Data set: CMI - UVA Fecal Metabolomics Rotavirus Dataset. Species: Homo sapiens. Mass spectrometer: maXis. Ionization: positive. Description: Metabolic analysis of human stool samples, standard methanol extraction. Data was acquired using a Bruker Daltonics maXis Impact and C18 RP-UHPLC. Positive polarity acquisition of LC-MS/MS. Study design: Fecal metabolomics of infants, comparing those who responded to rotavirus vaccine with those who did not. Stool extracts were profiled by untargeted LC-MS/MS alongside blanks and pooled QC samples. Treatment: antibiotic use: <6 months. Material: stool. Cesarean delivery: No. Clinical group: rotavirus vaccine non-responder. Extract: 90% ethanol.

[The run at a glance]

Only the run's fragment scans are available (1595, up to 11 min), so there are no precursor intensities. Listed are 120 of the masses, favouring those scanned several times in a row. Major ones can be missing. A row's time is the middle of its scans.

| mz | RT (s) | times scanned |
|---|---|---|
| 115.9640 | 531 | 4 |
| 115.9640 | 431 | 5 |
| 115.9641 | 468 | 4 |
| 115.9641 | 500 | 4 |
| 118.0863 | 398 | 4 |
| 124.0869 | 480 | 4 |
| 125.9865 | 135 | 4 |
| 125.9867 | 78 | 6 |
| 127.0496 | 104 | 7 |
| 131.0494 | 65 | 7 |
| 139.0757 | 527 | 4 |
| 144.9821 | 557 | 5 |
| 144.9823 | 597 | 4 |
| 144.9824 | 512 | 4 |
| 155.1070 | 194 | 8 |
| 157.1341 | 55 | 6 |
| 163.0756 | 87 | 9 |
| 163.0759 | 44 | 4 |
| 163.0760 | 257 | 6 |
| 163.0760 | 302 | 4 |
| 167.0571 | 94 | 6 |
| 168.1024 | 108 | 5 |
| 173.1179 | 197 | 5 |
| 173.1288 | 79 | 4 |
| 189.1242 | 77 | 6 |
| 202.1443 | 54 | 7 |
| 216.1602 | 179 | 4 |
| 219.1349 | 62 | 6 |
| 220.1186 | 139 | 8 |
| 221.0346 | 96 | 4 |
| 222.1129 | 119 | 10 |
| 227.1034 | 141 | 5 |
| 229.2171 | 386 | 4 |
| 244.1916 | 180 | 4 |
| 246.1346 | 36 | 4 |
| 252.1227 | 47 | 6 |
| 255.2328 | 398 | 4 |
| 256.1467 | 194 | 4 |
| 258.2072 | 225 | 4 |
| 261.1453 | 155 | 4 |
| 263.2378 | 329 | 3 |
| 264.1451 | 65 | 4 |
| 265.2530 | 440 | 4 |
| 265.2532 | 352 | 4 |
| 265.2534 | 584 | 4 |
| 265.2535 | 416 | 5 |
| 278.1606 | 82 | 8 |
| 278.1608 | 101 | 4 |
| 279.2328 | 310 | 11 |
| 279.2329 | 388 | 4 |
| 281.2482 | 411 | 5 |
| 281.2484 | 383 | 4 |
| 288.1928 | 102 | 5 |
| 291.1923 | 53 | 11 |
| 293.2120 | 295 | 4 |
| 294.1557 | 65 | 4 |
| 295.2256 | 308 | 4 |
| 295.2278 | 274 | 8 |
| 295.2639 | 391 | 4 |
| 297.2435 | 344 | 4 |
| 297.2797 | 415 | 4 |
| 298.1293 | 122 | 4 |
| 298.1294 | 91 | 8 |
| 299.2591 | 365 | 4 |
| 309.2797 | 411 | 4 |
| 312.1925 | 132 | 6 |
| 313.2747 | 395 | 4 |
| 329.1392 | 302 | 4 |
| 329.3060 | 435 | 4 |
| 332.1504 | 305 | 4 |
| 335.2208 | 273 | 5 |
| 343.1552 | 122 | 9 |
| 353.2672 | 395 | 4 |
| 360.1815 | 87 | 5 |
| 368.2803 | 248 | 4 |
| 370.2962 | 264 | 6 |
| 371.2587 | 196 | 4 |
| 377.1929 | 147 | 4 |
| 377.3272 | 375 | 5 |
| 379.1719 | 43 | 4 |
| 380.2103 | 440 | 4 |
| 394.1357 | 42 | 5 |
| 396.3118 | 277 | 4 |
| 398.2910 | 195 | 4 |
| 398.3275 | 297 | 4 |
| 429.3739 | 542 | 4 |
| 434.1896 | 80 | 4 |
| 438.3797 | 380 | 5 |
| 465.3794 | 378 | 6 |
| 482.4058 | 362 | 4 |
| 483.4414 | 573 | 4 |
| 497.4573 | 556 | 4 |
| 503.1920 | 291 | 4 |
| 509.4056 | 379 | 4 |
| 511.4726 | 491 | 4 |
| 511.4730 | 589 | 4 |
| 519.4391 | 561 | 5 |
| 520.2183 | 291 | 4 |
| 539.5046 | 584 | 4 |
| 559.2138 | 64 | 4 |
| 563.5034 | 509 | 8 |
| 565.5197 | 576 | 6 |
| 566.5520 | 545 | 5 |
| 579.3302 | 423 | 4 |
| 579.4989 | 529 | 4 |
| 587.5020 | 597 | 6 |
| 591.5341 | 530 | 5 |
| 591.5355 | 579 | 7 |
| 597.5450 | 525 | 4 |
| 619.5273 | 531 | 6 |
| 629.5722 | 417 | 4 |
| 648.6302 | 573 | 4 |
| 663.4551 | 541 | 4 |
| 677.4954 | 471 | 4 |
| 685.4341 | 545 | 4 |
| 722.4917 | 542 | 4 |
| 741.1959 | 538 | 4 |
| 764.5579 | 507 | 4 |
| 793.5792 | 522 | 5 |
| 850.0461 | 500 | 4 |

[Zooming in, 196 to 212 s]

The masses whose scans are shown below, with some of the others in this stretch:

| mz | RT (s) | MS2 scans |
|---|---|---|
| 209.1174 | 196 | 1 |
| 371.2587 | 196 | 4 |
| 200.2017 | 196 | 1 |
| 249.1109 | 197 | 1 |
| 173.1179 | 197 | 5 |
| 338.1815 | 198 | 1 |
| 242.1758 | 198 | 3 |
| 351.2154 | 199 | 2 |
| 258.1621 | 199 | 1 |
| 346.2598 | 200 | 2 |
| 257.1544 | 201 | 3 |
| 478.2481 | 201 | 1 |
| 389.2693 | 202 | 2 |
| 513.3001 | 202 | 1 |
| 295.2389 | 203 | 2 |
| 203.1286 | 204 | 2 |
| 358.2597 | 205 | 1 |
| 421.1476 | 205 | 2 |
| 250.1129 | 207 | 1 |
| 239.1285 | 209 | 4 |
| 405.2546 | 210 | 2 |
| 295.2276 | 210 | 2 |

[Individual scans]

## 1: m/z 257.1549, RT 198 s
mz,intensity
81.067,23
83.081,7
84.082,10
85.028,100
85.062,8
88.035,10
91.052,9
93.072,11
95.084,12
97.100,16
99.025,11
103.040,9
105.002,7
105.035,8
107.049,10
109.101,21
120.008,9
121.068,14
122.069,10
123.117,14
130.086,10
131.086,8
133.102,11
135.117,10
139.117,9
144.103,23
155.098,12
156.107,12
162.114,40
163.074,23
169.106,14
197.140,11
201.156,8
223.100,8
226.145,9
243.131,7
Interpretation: Tentative composition C17H21O2+. A better scan would help confirm this.

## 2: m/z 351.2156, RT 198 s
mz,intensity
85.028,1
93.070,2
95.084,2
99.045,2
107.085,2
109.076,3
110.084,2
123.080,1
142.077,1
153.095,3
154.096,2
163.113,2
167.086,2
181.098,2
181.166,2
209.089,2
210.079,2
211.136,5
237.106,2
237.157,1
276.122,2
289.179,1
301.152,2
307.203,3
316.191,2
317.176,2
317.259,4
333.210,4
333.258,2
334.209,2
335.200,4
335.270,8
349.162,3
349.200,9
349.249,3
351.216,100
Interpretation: Tentative composition C18H32NaO5+. A better scan would help confirm this.

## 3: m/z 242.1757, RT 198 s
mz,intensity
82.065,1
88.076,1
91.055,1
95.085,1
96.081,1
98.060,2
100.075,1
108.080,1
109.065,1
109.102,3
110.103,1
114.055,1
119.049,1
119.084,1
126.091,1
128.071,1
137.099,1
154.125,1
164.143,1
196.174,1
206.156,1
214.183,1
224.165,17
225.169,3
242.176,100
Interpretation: The ion is C13H24NO3+. Estimated probability 1.00.
Fragment ions: 242.176 C13H24NO3+ precursor | 224.165 C13H22NO2+ (loss of H2O) | 126.091 C7H12NO+ (loss of C6H12O2) | 114.055 C5H8NO2+ (loss of C8H16O) | 109.102 C8H13+ (loss of C5H11NO3) | 108.080 C7H10N+ (loss of C6H14O3) | 100.075 C5H10NO+ (loss of C8H14O2) | 98.060 C5H8NO+ (loss of C8H16O2) | 96.081 C6H10N+ (loss of C7H14O3) | 95.085 C7H11+ (loss of C6H13NO3) | 91.055 C7H7+ | 88.076 C4H10NO+ (loss of C9H14O2) | 82.065 C5H8N+ (loss of C8H16O3)

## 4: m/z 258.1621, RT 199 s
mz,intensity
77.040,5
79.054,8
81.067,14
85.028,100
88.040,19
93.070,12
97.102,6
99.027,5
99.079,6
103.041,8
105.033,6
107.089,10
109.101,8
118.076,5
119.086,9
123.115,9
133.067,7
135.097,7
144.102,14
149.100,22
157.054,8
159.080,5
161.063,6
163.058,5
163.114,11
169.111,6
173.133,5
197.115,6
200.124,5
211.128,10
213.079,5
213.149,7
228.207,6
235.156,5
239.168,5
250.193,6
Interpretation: Fragments with one fitting formula: 173.133 C13H17+, 119.086 C9H11+, 97.102 C7H13+, 93.070 C7H9+, 79.054 C6H7+.

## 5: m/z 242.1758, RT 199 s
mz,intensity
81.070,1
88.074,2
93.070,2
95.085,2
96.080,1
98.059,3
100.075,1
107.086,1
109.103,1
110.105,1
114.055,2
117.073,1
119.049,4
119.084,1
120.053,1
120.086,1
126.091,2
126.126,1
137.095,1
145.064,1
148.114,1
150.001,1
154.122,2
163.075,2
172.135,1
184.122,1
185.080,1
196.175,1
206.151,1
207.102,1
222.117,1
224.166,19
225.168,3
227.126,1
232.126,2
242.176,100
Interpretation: C13H24NO3+; most likely C13H23NO3 as [M+H]+. No structure assigned.

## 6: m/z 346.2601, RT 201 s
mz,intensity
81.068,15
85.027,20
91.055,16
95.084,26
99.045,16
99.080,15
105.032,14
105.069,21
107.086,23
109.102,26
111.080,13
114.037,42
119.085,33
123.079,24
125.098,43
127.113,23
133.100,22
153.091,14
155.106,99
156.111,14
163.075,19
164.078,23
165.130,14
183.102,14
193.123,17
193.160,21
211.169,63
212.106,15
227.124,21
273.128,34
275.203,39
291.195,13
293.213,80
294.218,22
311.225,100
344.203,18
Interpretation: Tentative composition C18H36NO5+.

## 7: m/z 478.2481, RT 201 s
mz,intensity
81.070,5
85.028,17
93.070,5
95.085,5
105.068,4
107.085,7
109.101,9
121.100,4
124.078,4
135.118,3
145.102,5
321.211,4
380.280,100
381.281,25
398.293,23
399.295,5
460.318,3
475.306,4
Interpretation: Tentative composition C22H40NO8S+. Estimated probability 0.61.
Fragment ions: 380.280 C22H38NO4+ (loss of H2O4S) | 145.102 C11H13+ | 109.101 C8H13+ | 107.085 C8H11+ | 93.070 C7H9+ | 85.028 C4H5O2+ | 81.070 C6H9+

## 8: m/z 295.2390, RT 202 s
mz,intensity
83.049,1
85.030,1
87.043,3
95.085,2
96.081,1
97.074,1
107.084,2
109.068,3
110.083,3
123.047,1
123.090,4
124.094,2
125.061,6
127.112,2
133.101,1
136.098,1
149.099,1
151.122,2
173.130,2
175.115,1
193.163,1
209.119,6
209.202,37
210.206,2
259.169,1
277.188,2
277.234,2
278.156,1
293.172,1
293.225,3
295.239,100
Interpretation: C17H31N2O2+; most likely C17H30N2O2 as [M+H]+. No structure assigned. Estimated probability 0.72.
Fragment ions: 295.239 C17H31N2O2+ precursor | 209.202 C13H25N2+ (loss of C4H6O2) | 151.122 C9H15N2+ (loss of C8H16O2) | 127.112 C8H15O+ (loss of C9H16N2O) | 125.061 C7H9O2+ (loss of C10H22N2) | 95.085 C7H11+ | 87.043 C4H7O2+

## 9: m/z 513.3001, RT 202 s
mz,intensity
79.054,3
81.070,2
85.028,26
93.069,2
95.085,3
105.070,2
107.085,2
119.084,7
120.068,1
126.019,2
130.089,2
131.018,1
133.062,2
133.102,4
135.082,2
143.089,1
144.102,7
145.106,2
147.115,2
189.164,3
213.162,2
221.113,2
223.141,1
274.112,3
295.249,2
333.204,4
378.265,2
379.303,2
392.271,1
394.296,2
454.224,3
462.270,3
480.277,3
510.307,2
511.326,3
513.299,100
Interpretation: Fragments with one fitting formula: 144.102 C7H14NO2+, 133.102 C10H13+, 126.019 C5H4NO3+, 107.085 C8H11+, 105.070 C8H9+, 95.085 C7H11+, 93.069 C7H9+, 85.028 C4H5O2+, 81.070 C6H9+, 79.054 C6H7+.

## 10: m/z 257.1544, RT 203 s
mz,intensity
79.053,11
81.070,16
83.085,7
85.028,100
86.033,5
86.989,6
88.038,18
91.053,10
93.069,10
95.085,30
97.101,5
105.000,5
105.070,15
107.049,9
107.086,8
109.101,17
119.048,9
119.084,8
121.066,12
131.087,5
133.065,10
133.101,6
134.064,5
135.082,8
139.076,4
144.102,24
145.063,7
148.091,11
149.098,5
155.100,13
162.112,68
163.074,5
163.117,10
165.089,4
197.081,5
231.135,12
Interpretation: Tentative composition C17H21O2+. A better scan would help confirm this. Estimated probability 0.90.
Fragment ions: 139.076 C8H11O2+ (loss of C9H10) | 133.101 C10H13+ (loss of C7H8O2) | 133.065 C9H9O+ (loss of C8H12O) | 121.066 C8H9O+ (loss of C9H12O) | 119.048 C8H7O+ (loss of C9H14O) | 109.101 C8H13+ (loss of C9H8O2) | 107.086 C8H11+ (loss of C9H10O2) | 107.049 C7H7O+ (loss of C10H14O) | 105.070 C8H9+ (loss of C9H12O2) | 97.101 C7H13+ (loss of C10H8O2) | 95.085 C7H11+ (loss of C10H10O2) | 85.028 C4H5O2+ (loss of C13H16) | 83.085 C6H11+ (loss of C11H10O2) | 81.070 C6H9+ (loss of C11H12O2)

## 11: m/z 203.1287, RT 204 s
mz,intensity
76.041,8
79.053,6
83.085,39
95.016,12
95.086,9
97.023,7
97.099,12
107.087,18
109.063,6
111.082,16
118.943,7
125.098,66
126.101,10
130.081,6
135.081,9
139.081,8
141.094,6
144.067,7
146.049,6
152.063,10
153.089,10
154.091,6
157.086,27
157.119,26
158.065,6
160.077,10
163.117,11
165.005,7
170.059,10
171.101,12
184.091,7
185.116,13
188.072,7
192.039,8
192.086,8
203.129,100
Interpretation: The ion is C10H19O4+.

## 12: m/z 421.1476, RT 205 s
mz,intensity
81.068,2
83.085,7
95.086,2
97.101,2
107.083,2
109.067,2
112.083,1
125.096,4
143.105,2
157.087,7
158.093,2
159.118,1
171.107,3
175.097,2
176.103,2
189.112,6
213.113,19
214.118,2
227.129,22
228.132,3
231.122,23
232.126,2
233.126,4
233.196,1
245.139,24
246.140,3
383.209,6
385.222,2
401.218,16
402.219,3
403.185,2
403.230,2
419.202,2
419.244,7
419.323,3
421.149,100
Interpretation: C19H26NaO9+; most likely C19H26O9 as [M+Na]+. No structure assigned. This ion alone may not settle the call. Estimated probability 0.82.
Fragment ions: 421.149 C19H26NaO9+ precursor | 245.139 C12H21O5+ (loss of C7H5NaO4) | 231.122 C11H19O5+ (loss of C8H7NaO4) | 227.129 C12H19O4+ (loss of C7H7NaO5) | 213.113 C11H17O4+ | 189.112 C9H17O4+ | 175.097 C8H15O4+ | 125.096 C8H13O+ | 97.101 C7H13+ | 95.086 C7H11+ | 83.085 C6H11+

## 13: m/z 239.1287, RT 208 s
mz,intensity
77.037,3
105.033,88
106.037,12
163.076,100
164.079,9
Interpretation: C13H19O4+; most likely C13H18O4 as [M+H]+. No structure assigned. A better scan would help confirm this. Estimated probability 0.93.
Candidates for C13H18O4 [M+H]+, with the chance of each: 1-(2-hydroxypropoxy)propan-2-yl benzoate, CC(O)COCC(C)OC(=O)c1ccccc1, p=0.17 | 1-(1-hydroxypropan-2-yloxy)propan-2-yl benzoate, CC(CO)OCC(C)OC(=O)c1ccccc1, p=0.08 | 2-(2-hydroxypropoxy)propyl benzoate, CC(O)COC(C)COC(=O)c1ccccc1, p=0.08 | 3-(3-hydroxypropoxy)propyl benzoate, O=C(OCCCOCCCO)c1ccccc1, p=0.05 | 2-(1-hydroxypropan-2-yloxy)propyl benzoate, CC(CO)OC(C)COC(=O)c1ccccc1, p=0.04 | other, p=0.58
Fragment ions: 163.076 C10H11O2+ (loss of C3H8O2) | 105.033 C7H5O+ (loss of C6H14O3)

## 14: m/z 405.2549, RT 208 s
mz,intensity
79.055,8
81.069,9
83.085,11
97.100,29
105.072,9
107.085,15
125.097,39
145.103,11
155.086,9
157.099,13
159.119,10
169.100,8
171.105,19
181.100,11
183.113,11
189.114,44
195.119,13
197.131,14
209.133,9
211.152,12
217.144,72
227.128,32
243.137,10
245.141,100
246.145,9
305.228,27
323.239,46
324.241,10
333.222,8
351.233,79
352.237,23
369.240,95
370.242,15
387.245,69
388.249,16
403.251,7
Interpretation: Losses from the precursor: H2O to 387.245. Fragments with one fitting formula: 155.086 C12H11+, 125.097 C8H13O+, 107.085 C8H11+, 83.085 C6H11+, 79.055 C6H7+.

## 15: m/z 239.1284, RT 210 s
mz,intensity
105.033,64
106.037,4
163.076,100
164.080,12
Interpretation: C13H19O4+; most likely C13H18O4 as [M+H]+. No structure assigned. Estimated probability 1.00.
Fragment ions: 163.076 C10H11O2+ (loss of C3H8O2) | 105.033 C7H5O+ (loss of C6H14O3)

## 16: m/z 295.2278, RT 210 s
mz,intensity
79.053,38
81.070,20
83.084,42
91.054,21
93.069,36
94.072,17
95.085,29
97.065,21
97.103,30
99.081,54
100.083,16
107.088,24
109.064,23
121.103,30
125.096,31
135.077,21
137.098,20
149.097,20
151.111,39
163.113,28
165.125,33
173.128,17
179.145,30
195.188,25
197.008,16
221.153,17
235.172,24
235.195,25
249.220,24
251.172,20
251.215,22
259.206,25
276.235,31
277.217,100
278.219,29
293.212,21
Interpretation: The ion is C18H31O3+.

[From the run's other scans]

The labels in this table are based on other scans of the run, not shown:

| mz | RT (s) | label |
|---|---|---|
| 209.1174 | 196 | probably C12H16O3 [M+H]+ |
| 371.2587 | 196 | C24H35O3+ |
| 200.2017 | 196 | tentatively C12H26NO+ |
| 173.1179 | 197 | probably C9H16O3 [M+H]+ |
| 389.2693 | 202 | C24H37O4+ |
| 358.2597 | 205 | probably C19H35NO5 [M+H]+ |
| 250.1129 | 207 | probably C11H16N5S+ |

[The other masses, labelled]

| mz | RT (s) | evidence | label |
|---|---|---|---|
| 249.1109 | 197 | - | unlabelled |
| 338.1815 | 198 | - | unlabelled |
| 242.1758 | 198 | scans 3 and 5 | probably C13H23NO3 [M+H]+ |
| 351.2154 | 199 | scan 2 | tentatively C18H32NaO5+ |
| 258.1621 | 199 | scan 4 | unlabelled |
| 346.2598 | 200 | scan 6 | tentatively C18H36NO5+ |
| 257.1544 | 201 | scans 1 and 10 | tentatively C17H21O2+ |
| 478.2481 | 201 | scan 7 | tentatively C22H40NO8S+ |
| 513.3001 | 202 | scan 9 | unlabelled |
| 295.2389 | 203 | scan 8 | probably C17H30N2O2 [M+H]+ |
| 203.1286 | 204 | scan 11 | probably C10H19O4+ |
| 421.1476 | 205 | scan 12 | probably C19H26O9 [M+Na]+ |
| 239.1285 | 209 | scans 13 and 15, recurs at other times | probably C13H18O4 [M+H]+ (perhaps background, or a peak's tail) |
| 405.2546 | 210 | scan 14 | unlabelled |
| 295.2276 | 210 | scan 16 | probably C18H31O3+ |